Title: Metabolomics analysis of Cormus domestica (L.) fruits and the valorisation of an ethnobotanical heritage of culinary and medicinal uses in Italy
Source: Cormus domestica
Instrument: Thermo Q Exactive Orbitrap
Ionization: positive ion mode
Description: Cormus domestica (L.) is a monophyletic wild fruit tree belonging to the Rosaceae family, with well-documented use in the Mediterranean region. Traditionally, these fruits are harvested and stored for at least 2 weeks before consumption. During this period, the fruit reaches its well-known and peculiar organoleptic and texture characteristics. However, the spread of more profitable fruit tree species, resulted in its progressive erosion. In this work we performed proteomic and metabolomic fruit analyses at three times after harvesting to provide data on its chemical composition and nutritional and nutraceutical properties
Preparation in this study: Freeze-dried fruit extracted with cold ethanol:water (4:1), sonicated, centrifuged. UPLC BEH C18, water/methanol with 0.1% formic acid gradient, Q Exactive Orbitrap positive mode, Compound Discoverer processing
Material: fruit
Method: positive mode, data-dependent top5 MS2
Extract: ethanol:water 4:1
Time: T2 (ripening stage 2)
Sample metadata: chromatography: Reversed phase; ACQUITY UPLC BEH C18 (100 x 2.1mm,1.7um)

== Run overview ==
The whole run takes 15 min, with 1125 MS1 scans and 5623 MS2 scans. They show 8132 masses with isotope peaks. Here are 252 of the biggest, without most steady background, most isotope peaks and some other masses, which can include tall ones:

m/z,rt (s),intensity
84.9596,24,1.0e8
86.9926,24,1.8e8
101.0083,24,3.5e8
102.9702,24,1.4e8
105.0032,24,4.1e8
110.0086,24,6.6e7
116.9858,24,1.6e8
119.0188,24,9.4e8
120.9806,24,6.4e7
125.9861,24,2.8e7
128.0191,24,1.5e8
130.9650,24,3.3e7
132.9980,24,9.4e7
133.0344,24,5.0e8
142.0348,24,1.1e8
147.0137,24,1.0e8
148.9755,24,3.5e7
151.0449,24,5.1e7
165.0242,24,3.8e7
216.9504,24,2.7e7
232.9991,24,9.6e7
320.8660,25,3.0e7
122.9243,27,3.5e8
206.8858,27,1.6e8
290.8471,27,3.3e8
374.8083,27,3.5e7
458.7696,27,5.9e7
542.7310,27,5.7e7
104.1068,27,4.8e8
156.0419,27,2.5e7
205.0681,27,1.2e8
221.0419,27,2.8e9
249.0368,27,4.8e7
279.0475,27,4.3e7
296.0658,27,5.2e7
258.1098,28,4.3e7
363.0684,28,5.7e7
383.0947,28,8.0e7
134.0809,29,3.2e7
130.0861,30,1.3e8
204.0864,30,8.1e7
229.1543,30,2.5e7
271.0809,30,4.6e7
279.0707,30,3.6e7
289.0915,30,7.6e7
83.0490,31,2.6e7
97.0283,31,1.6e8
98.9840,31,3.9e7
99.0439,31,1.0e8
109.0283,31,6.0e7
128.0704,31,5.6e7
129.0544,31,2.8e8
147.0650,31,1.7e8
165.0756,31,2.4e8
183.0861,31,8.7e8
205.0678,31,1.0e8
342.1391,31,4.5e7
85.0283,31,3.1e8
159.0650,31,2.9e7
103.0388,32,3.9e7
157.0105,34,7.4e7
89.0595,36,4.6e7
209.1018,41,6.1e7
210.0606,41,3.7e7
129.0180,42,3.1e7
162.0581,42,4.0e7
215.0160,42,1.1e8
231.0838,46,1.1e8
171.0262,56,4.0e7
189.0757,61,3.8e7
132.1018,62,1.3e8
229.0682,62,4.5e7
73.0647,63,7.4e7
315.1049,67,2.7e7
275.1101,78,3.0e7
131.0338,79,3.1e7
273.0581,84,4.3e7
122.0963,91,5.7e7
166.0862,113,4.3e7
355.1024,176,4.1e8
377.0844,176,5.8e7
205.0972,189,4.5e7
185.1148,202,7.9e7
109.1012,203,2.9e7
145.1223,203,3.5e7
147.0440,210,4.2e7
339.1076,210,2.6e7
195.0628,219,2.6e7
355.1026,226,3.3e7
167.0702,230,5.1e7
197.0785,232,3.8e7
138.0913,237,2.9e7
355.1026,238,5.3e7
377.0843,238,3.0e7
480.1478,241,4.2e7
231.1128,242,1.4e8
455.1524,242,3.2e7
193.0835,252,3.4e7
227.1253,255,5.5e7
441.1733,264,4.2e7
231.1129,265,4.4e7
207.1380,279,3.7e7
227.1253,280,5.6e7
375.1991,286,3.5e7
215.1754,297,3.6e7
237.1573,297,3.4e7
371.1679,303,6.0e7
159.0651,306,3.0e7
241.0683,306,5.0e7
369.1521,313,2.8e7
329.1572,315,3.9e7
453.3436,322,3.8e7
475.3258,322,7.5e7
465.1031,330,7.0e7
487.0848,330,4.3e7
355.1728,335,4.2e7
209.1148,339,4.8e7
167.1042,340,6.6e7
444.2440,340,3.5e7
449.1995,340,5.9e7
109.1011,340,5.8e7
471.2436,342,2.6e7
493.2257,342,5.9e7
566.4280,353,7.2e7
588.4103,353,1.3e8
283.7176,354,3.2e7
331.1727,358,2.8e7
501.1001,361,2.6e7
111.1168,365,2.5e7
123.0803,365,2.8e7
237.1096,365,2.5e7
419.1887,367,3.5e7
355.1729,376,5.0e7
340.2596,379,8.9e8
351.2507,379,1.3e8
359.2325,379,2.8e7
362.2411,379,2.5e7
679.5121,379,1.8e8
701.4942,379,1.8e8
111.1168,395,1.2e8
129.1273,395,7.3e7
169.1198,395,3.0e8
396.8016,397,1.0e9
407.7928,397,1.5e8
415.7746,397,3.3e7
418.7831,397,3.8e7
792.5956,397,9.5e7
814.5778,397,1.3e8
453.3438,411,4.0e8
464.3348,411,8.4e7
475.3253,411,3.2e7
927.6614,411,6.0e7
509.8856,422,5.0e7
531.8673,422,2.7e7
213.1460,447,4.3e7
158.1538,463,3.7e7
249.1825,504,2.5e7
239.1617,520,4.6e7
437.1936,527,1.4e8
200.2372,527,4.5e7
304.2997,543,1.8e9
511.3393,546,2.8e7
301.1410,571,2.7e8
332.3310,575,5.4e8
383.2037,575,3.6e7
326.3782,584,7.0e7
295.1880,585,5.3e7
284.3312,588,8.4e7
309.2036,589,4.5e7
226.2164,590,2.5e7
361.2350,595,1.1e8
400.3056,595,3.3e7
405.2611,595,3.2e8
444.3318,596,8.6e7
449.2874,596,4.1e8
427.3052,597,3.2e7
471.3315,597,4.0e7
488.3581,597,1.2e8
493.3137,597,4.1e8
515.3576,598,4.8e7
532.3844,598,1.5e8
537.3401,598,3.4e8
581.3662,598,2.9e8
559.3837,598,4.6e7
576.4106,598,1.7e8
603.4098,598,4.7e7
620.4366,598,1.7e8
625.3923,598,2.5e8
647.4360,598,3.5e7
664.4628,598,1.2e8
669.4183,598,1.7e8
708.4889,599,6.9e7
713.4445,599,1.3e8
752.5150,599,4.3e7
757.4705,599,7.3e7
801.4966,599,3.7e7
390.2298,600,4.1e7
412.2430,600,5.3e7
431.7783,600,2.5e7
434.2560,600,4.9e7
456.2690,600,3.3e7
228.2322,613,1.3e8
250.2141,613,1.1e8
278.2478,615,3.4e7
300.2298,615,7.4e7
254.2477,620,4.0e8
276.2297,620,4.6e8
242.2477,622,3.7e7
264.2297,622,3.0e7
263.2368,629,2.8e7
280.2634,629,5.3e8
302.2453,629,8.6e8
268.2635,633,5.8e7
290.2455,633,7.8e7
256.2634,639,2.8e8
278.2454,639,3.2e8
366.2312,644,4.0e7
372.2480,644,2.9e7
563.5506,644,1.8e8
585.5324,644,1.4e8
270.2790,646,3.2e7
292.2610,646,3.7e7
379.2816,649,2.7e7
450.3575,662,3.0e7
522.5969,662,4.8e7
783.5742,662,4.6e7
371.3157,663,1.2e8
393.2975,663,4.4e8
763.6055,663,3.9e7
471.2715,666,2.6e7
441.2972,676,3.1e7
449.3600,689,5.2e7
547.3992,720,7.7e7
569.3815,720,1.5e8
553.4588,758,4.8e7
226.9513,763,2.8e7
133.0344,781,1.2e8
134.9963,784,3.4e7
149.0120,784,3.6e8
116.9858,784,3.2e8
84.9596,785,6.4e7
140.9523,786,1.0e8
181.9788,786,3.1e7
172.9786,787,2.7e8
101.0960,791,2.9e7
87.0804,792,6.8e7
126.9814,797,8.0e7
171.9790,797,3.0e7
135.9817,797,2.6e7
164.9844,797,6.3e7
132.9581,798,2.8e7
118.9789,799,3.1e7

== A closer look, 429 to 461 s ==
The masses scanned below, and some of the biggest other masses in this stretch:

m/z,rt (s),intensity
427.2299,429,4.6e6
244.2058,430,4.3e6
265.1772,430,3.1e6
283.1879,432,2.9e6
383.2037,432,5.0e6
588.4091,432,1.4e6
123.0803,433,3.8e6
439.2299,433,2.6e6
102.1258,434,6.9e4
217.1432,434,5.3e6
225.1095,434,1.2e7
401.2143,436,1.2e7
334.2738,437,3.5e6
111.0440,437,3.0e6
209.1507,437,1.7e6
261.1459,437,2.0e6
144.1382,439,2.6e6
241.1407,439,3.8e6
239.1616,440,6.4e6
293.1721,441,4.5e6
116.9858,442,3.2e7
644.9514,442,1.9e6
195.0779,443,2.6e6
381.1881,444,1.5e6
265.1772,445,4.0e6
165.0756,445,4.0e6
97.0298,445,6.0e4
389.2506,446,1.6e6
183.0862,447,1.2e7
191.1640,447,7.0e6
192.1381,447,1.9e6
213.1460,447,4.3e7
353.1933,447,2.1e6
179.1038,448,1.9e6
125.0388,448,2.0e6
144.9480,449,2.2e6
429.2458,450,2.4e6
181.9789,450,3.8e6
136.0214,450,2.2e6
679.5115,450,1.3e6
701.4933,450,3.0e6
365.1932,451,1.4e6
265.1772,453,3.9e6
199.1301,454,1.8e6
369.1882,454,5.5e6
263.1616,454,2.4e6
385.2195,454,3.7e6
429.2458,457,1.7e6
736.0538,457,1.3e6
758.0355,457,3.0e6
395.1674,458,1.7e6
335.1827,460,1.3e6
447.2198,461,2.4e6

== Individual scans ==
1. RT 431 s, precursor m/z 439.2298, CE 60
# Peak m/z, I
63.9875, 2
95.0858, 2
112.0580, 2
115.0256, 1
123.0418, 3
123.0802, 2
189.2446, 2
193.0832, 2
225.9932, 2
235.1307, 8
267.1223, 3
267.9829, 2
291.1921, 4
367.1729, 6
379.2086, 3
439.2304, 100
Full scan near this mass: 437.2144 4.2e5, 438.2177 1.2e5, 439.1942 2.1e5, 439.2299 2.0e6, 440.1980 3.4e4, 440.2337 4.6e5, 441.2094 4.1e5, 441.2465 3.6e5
Best ion formula, uncertain: C21H36NaO8+.
Peaks: m/z 95.0858 C7H11+; m/z 123.0418 C5H8NaO2+; m/z 123.0802 C8H11O+; m/z 193.0832 C9H14NaO3+; m/z 235.1307 C12H20NaO3+; m/z 267.1223 C14H19O5+; m/z 367.1729 C17H28NaO7+ (loss of C4H8O); m/z 379.2086 C19H32NaO6+ (loss of C2H4O2); m/z 439.2304 C21H36NaO8+ (precursor)

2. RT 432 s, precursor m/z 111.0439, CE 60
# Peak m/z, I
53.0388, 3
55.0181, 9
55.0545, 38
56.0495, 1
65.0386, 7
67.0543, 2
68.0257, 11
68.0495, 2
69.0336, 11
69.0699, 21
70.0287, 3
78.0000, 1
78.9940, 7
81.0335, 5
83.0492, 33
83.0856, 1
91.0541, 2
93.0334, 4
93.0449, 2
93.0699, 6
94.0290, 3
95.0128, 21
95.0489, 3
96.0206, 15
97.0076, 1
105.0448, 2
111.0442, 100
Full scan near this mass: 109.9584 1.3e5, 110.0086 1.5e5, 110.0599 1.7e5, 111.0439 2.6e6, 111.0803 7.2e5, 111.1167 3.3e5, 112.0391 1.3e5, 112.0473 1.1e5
Ion C6H7O2+, likely [M+H]+ of C6H6O2; structure open.
Structure candidates for C6H6O2 [M+H]+, most likely first: 2-Acetylfuran, CC(=O)c1ccco1 0.06; Hydroquinone, Oc1ccc(O)cc1 0.06; Resorcinol, Oc1cccc(O)c1 0.06; Catechol, Oc1ccccc1O 0.04; none of these 0.78
Peaks: m/z 53.0388 C4H5+ (loss of C2H2O2); m/z 55.0181 C3H3O+ (loss of C3H4O); m/z 55.0545 C4H7+ (loss of C2O2); m/z 65.0386 C5H5+ (loss of CH2O2); m/z 67.0543 C5H7+ (loss of CO2); m/z 69.0336 C4H5O+ (loss of C2H2O); m/z 81.0335 C5H5O+ (loss of CH2O); m/z 83.0492 C5H7O+ (loss of CO); m/z 93.0334 C6H5O+ (loss of H2O); m/z 95.0128 C5H3O2+ (loss of CH4); m/z 96.0206 C5H4O2+•; m/z 111.0442 C6H7O2+ (precursor)

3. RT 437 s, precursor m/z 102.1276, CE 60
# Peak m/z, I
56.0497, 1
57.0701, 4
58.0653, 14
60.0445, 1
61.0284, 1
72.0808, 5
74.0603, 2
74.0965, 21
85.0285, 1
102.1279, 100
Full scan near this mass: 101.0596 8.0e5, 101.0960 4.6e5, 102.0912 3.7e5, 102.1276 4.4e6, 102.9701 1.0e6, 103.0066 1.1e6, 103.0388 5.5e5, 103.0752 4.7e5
Ion formula C6H16N+; adduct and structure open. Class: Organonitrogen compounds.
Peaks: m/z 57.0701 C4H9+ (loss of C2H7N); m/z 58.0653 C3H8N+ (loss of C3H8); m/z 72.0808 C4H10N+ (loss of C2H6); m/z 74.0965 C4H12N+ (loss of C2H4); m/z 102.1279 C6H16N+ (precursor)

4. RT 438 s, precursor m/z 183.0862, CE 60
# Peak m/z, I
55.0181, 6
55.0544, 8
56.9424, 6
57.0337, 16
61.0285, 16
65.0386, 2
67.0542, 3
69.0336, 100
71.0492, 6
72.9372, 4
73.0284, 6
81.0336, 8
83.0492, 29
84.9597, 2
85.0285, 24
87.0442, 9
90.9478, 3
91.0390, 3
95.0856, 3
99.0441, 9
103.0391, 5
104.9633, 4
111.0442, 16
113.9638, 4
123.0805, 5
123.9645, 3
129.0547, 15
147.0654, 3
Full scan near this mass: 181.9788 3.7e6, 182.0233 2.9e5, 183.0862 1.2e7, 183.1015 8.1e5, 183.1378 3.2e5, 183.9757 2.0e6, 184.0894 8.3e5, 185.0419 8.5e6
Level 3: C6H14O6 | [M+H]+ | Mannitol or isomer | OCC(O)C(O)C(O)C(O)CO. Compound class: Organic oxygen compounds > Organooxygen compounds.
Peaks: m/z 55.0181 C3H3O+; m/z 55.0544 C4H7+; m/z 57.0337 C3H5O+; m/z 61.0285 C2H5O2+; m/z 65.0386 C5H5+; m/z 67.0542 C5H7+; m/z 69.0336 C4H5O+; m/z 71.0492 C4H7O+; m/z 73.0284 C3H5O2+; m/z 81.0336 C5H5O+; m/z 83.0492 C5H7O+; m/z 85.0285 C4H5O2+; m/z 87.0442 C4H7O2+; m/z 91.0390 C3H7O3+ (loss of C3H8O3); m/z 99.0441 C5H7O2+; m/z 103.0391 C4H7O3+; m/z 111.0442 C6H7O2+; m/z 129.0547 C6H9O3+ (loss of 3 H2O); m/z 147.0654 C6H11O4+ (loss of 2 H2O)

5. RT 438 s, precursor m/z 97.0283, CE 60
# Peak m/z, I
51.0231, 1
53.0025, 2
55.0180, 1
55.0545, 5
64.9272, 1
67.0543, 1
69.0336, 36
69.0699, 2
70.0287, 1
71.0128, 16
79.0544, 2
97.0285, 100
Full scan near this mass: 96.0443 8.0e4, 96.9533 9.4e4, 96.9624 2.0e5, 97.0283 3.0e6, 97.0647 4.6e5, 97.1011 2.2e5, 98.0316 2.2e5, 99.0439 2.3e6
Ion formula C5H5O2+; adduct and structure open.
Peaks: m/z 53.0025 C3HO+ (loss of C2H4O); m/z 69.0336 C4H5O+ (loss of CO); m/z 71.0128 C3H3O2+ (loss of C2H2); m/z 97.0285 C5H5O2+ (precursor)

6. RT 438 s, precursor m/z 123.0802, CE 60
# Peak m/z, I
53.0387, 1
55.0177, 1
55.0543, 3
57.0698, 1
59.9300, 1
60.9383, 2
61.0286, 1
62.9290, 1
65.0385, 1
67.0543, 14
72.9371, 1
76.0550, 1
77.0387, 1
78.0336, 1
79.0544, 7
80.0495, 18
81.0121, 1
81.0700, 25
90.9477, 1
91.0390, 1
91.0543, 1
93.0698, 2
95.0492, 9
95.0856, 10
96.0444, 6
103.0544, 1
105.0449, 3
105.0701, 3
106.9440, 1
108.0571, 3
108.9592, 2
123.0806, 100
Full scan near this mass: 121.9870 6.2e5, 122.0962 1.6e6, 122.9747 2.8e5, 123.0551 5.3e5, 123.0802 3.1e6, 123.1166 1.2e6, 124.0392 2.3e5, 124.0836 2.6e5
Ion C8H11O+, likely [M+H]+ of C8H10O; structure open. Class: Phenols.
Structure candidates for C8H10O [M+H]+, most likely first: 3,4-Xylenol, Cc1ccc(O)cc1C 0.06; 2-Methylbenzyl alcohol, Cc1ccccc1CO 0.04; 2,4-dimethylphenol, Cc1ccc(O)c(C)c1 0.04; 4-Ethylphenol, CCc1ccc(O)cc1 0.04; 2,6-Xylenol, Cc1cccc(C)c1O 0.04; none of these 0.78
Peaks: m/z 53.0387 C4H5+ (loss of C4H6O); m/z 55.0543 C4H7+ (loss of C4H4O); m/z 57.0698 C4H9+ (loss of C4H2O); m/z 65.0385 C5H5+ (loss of C3H6O); m/z 67.0543 C5H7+ (loss of C3H4O); m/z 77.0387 C6H5+ (loss of C2H6O); m/z 79.0544 C6H7+ (loss of C2H4O); m/z 81.0700 C6H9+ (loss of C2H2O); m/z 91.0543 C7H7+ (loss of CH4O); m/z 93.0698 C7H9+ (loss of CH2O); m/z 95.0492 C6H7O+ (loss of C2H4); m/z 95.0856 C7H11+ (loss of CO); m/z 105.0701 C8H9+ (loss of H2O); m/z 108.0571 C7H8O+•; m/z 123.0806 C8H11O+ (precursor)

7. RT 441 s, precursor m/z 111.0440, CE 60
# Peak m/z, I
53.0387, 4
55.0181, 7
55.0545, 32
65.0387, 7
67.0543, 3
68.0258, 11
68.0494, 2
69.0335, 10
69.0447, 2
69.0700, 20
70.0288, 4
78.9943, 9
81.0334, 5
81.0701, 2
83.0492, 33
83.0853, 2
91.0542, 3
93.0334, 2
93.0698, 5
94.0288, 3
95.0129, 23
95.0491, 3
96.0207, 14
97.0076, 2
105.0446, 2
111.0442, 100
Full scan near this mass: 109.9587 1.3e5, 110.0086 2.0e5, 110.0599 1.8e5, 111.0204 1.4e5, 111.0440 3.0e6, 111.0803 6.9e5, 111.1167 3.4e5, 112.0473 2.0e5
Ion formula C6H7O2+; adduct and structure open.
Peaks: m/z 53.0387 C4H5+ (loss of C2H2O2); m/z 55.0181 C3H3O+ (loss of C3H4O); m/z 55.0545 C4H7+ (loss of C2O2); m/z 65.0387 C5H5+ (loss of CH2O2); m/z 67.0543 C5H7+ (loss of CO2); m/z 69.0335 C4H5O+ (loss of C2H2O); m/z 81.0334 C5H5O+ (loss of CH2O); m/z 83.0492 C5H7O+ (loss of CO); m/z 93.0334 C6H5O+ (loss of H2O); m/z 95.0129 C5H3O2+ (loss of CH4); m/z 96.0207 C5H4O2+•; m/z 111.0442 C6H7O2+ (precursor)

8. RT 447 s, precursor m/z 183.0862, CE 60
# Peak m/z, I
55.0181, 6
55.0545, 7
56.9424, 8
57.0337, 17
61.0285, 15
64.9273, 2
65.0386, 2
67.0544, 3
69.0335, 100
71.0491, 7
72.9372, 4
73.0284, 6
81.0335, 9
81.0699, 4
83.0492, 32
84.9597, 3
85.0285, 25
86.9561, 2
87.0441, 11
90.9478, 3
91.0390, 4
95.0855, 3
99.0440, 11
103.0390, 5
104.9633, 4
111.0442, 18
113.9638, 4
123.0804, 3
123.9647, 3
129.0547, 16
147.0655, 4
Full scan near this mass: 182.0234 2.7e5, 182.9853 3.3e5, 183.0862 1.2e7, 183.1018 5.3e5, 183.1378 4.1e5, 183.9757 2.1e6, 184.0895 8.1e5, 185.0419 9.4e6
C6H14O6, [M+H]+: Mannitol or an isomer (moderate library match). OCC(O)C(O)C(O)C(O)CO A positional isomer or stereoisomer could give the same spectrum. Compound class: Organooxygen compounds.
Peaks: m/z 55.0181 C3H3O+; m/z 55.0545 C4H7+; m/z 57.0337 C3H5O+; m/z 61.0285 C2H5O2+; m/z 65.0386 C5H5+; m/z 67.0544 C5H7+; m/z 69.0335 C4H5O+; m/z 71.0491 C4H7O+; m/z 73.0284 C3H5O2+; m/z 81.0335 C5H5O+; m/z 83.0492 C5H7O+; m/z 85.0285 C4H5O2+; m/z 87.0441 C4H7O2+; m/z 91.0390 C3H7O3+ (loss of C3H8O3); m/z 99.0440 C5H7O2+; m/z 103.0390 C4H7O3+; m/z 111.0442 C6H7O2+; m/z 129.0547 C6H9O3+ (loss of 3 H2O); m/z 147.0655 C6H11O4+ (loss of 2 H2O)

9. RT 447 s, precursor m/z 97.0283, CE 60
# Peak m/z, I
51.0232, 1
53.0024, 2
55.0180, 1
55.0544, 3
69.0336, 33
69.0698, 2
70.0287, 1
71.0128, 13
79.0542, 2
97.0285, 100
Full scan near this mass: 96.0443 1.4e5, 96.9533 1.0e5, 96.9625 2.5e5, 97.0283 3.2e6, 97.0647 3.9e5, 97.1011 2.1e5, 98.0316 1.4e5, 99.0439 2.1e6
Ion formula C5H5O2+; adduct and structure open.
Peaks: m/z 53.0024 C3HO+ (loss of C2H4O); m/z 55.0180 C3H3O+ (loss of C2H2O); m/z 69.0336 C4H5O+ (loss of CO); m/z 71.0128 C3H3O2+ (loss of C2H2); m/z 97.0285 C5H5O2+ (precursor)

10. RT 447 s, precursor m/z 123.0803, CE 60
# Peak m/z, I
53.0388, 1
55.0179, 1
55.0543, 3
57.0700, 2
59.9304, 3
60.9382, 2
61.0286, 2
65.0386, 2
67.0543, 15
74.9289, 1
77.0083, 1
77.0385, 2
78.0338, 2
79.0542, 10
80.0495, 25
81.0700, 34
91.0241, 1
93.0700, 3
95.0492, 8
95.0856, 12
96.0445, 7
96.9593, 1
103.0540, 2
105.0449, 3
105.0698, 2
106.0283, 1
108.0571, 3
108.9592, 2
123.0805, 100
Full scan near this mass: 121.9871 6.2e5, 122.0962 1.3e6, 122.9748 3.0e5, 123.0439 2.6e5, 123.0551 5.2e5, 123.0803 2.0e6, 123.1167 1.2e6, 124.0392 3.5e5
Ion C8H11O+, likely [M+H]+ of C8H10O; structure open. Class: Phenols.
Structure candidates for C8H10O [M+H]+, most likely first: 3,4-Xylenol, Cc1ccc(O)cc1C 0.06; 2-Methylbenzyl alcohol, Cc1ccccc1CO 0.04; 2,4-dimethylphenol, Cc1ccc(O)c(C)c1 0.04; 4-Ethylphenol, CCc1ccc(O)cc1 0.04; 2,6-Xylenol, Cc1cccc(C)c1O 0.04; none of these 0.78
Peaks: m/z 55.0543 C4H7+ (loss of C4H4O); m/z 57.0700 C4H9+ (loss of C4H2O); m/z 65.0386 C5H5+ (loss of C3H6O); m/z 67.0543 C5H7+ (loss of C3H4O); m/z 77.0385 C6H5+ (loss of C2H6O); m/z 79.0542 C6H7+ (loss of C2H4O); m/z 81.0700 C6H9+ (loss of C2H2O); m/z 93.0700 C7H9+ (loss of CH2O); m/z 95.0492 C6H7O+ (loss of C2H4); m/z 95.0856 C7H11+ (loss of CO); m/z 105.0698 C8H9+ (loss of H2O); m/z 123.0805 C8H11O+ (precursor)

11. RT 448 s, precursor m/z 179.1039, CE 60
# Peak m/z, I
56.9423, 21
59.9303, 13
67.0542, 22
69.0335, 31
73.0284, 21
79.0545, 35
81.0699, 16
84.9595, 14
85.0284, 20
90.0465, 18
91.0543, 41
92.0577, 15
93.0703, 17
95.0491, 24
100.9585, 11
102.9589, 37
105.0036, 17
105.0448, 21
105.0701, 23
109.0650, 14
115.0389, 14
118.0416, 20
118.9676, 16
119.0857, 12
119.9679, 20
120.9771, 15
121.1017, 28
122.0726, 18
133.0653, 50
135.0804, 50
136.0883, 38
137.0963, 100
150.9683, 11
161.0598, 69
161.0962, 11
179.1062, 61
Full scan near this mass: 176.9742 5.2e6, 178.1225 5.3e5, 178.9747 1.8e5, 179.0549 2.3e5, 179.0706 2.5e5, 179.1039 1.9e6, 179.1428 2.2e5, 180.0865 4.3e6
Ion formula C11H15O2+; adduct and structure open.
Peaks: m/z 67.0542 C5H7+; m/z 69.0335 C4H5O+; m/z 73.0284 C3H5O2+; m/z 79.0545 C6H7+; m/z 81.0699 C6H9+ (loss of C5H6O2); m/z 85.0284 C4H5O2+ (loss of C7H10); m/z 90.0465 C7H6+•; m/z 91.0543 C7H7+ (loss of C4H8O2); m/z 93.0703 C7H9+ (loss of C4H6O2); m/z 95.0491 C6H7O+ (loss of C5H8O); m/z 105.0701 C8H9+ (loss of C3H6O2); m/z 109.0650 C7H9O+ (loss of C4H6O); m/z 118.0416 C8H6O+•; m/z 119.0857 C9H11+ (loss of C2H4O2); m/z 121.1017 C9H13+ (loss of C2H2O2); m/z 122.0726 C8H10O+•; m/z 133.0653 C9H9O+ (loss of C2H6O); m/z 135.0804 C9H11O+ (loss of C2H4O); m/z 136.0883 C9H12O+•; m/z 137.0963 C9H13O+ (loss of C2H2O); m/z 161.0962 C11H13O+ (loss of H2O); m/z 179.1062 C11H15O2+ (precursor)

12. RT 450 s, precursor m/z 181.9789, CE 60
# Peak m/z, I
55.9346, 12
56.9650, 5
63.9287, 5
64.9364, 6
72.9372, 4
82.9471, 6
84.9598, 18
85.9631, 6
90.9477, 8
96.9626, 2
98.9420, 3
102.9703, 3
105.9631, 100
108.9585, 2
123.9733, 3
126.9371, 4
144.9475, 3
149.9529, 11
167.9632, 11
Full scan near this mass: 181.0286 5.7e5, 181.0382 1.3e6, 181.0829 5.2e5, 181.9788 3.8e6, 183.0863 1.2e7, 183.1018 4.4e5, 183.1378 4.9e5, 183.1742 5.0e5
Reads as inorganic or metal-containing ion.

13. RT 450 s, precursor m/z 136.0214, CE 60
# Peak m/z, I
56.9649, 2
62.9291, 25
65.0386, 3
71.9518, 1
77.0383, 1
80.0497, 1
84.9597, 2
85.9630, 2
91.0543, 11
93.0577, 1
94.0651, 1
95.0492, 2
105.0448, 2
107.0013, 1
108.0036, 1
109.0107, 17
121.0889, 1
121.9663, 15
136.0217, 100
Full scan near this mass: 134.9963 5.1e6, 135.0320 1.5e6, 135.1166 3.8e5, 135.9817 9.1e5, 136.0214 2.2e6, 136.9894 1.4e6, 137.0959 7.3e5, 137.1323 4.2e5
Best ion formula, uncertain: C7H6NS+.

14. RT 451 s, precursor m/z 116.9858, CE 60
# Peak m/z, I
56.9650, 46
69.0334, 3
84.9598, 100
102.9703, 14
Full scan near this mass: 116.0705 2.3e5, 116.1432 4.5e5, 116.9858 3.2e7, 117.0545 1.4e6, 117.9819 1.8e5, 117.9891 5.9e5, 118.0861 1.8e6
Reads as inorganic or metal-containing ion.

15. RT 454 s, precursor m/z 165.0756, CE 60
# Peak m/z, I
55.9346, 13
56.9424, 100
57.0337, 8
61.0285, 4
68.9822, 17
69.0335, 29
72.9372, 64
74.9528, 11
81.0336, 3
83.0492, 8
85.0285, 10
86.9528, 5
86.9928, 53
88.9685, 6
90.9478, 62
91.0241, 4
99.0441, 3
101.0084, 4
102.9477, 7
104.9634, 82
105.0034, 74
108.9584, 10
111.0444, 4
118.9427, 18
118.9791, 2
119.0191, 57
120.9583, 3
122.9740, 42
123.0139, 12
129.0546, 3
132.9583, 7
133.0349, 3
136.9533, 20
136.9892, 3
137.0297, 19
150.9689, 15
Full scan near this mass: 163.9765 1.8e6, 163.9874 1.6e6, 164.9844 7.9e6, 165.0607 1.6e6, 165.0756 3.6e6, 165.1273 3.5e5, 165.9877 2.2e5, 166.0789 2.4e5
Ion C6H13O5+, likely [M+H]+ of C6H12O5; structure open. Much of the strong signal is not assigned to this ion. The spectrum may be mixed.

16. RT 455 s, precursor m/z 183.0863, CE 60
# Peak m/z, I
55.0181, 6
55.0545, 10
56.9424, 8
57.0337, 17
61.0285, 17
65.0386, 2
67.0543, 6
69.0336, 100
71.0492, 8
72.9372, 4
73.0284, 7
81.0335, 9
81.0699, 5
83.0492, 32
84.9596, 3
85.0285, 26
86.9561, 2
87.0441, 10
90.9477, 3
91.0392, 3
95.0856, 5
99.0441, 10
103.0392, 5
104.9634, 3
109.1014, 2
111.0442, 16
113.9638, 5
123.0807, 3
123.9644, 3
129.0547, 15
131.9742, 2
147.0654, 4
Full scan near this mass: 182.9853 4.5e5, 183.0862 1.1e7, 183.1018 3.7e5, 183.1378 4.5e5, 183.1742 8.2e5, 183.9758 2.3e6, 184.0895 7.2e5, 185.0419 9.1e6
[M+H]+ of C6H14O6. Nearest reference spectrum Mannitol, OCC(O)C(O)C(O)C(O)CO; the fit is partial, so an isomer is as likely. Regioisomers cannot be ruled out by MS2. Compound class: Organic oxygen compounds / Organooxygen compounds.
Peaks: m/z 55.0181 C3H3O+; m/z 55.0545 C4H7+; m/z 57.0337 C3H5O+; m/z 61.0285 C2H5O2+; m/z 65.0386 C5H5+; m/z 67.0543 C5H7+; m/z 69.0336 C4H5O+; m/z 71.0492 C4H7O+; m/z 73.0284 C3H5O2+; m/z 81.0335 C5H5O+; m/z 83.0492 C5H7O+; m/z 85.0285 C4H5O2+; m/z 87.0441 C4H7O2+; m/z 91.0392 C3H7O3+ (loss of C3H8O3); m/z 99.0441 C5H7O2+; m/z 103.0392 C4H7O3+; m/z 111.0442 C6H7O2+; m/z 129.0547 C6H9O3+ (loss of 3 H2O); m/z 147.0654 C6H11O4+ (loss of 2 H2O)

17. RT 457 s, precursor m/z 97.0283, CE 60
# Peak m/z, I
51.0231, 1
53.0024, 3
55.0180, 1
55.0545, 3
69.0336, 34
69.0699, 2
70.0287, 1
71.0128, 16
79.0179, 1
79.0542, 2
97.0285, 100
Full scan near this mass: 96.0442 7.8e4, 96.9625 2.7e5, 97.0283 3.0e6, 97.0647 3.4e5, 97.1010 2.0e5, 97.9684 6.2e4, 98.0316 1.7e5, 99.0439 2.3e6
Ion formula C5H5O2+; adduct and structure open.
Peaks: m/z 53.0024 C3HO+ (loss of C2H4O); m/z 69.0336 C4H5O+ (loss of CO); m/z 71.0128 C3H3O2+ (loss of C2H2); m/z 97.0285 C5H5O2+ (precursor)

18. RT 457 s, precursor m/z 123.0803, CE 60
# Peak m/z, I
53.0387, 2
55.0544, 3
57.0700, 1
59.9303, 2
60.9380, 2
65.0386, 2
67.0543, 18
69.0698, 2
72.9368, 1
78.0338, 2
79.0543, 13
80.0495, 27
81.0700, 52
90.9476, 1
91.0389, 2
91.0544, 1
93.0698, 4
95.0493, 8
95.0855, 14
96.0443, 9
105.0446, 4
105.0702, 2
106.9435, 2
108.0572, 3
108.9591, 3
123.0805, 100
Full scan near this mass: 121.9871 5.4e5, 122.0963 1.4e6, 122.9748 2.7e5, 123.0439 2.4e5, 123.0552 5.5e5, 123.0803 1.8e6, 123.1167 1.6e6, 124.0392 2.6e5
Ion C8H11O+, likely [M+H]+ of C8H10O; structure open. Class: Phenols.
Structure candidates for C8H10O [M+H]+, most likely first: 3,4-Xylenol, Cc1ccc(O)cc1C 0.06; 2-Methylbenzyl alcohol, Cc1ccccc1CO 0.04; 2,4-dimethylphenol, Cc1ccc(O)c(C)c1 0.04; 4-Ethylphenol, CCc1ccc(O)cc1 0.04; 2,6-Xylenol, Cc1cccc(C)c1O 0.04; none of these 0.78
Peaks: m/z 53.0387 C4H5+ (loss of C4H6O); m/z 55.0544 C4H7+ (loss of C4H4O); m/z 65.0386 C5H5+ (loss of C3H6O); m/z 67.0543 C5H7+ (loss of C3H4O); m/z 79.0543 C6H7+ (loss of C2H4O); m/z 81.0700 C6H9+ (loss of C2H2O); m/z 93.0698 C7H9+ (loss of CH2O); m/z 95.0493 C6H7O+ (loss of C2H4); m/z 95.0855 C7H11+ (loss of CO); m/z 105.0702 C8H9+ (loss of H2O); m/z 123.0805 C8H11O+ (precursor)

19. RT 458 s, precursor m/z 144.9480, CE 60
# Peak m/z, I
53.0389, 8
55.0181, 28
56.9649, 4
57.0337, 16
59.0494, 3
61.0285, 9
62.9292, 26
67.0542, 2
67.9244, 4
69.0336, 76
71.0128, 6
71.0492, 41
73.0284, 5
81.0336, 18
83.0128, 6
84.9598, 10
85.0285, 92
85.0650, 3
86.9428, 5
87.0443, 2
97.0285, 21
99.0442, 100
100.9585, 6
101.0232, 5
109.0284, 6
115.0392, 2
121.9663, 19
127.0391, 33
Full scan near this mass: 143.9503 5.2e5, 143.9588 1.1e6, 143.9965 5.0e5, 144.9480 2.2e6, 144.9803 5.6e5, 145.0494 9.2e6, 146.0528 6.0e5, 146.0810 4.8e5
Reads as inorganic or metal-containing ion. A better scan would help confirm this. The spectrum may be mixed.

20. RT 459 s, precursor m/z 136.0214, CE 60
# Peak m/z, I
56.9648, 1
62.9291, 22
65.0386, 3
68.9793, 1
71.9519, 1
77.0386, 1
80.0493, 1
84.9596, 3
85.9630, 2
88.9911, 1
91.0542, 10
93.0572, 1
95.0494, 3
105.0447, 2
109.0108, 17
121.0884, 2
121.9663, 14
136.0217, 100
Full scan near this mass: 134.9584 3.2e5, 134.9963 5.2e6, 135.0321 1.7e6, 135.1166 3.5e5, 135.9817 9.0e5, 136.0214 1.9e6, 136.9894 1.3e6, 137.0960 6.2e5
Best ion formula, uncertain: C7H6NS+. The spectrum may be mixed.

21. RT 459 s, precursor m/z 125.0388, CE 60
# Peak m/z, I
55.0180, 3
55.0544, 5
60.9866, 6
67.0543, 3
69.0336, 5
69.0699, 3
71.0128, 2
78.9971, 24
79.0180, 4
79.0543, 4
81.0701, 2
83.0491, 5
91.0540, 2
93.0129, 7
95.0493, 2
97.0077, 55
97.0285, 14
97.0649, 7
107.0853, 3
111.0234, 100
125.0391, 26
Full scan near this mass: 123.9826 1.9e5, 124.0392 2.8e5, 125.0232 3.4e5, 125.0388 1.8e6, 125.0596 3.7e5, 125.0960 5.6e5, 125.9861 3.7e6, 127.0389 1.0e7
Probably not a sample metabolite as such: aluminium adduct ion, AlC2H10O4+.

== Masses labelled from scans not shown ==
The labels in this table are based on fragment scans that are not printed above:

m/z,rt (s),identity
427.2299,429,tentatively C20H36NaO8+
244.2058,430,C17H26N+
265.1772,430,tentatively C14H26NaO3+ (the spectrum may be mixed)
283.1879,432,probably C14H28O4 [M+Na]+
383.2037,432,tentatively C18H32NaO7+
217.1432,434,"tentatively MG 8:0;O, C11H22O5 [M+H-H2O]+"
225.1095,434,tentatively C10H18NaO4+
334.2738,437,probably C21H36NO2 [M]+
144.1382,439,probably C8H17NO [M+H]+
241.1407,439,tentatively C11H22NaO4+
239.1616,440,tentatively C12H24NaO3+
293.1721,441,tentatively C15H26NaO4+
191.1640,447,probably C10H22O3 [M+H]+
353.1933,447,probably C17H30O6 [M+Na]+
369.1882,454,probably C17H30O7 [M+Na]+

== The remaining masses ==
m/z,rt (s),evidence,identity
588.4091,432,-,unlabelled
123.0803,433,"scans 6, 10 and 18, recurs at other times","probably C8H10O [M+H]+ (perhaps background, or a peak's tail)"
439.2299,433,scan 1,tentatively C21H36NaO8+
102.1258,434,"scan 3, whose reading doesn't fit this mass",unlabelled
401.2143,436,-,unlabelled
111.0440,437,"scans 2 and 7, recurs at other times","probably C6H6O2 [M+H]+ (perhaps background, or a peak's tail)"
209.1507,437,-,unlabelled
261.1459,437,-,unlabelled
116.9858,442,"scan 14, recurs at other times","probably an inorganic or metal-containing ion (perhaps background, or a peak's tail)"
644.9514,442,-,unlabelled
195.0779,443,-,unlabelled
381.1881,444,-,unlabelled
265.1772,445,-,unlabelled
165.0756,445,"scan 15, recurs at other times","probably C6H12O5 [M+H]+ (the spectrum may be mixed) (perhaps background, or a peak's tail)"
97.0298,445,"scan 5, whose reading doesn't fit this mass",unlabelled
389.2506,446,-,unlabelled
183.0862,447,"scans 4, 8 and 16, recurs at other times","tentatively Mannitol or an isomer, C6H14O6 [M+H]+ (perhaps background, or a peak's tail)"
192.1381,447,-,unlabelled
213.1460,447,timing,probably [M+Na]+ of the molecule that gives 191.1640 (C10H22O3)
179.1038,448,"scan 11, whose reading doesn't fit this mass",unlabelled
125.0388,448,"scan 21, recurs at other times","probably an aluminium adduct ion (perhaps background, or a peak's tail)"
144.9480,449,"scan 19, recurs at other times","probably an inorganic or metal-containing ion (perhaps background, or a peak's tail)"
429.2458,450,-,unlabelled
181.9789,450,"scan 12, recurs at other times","probably an inorganic or metal-containing ion (perhaps background, or a peak's tail)"
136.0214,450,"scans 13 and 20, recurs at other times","tentatively C7H6NS+ (perhaps background, or a peak's tail)"
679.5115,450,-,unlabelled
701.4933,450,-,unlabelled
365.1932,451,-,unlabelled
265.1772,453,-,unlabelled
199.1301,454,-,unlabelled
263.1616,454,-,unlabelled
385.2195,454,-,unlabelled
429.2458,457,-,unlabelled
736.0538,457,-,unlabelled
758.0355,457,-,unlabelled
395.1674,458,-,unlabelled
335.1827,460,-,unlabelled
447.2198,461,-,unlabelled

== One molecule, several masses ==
- At 447 s, 2 masses probably come from one molecule, C10H22O3: 191.1640 [M+H]+ and 213.1460 [M+Na]+.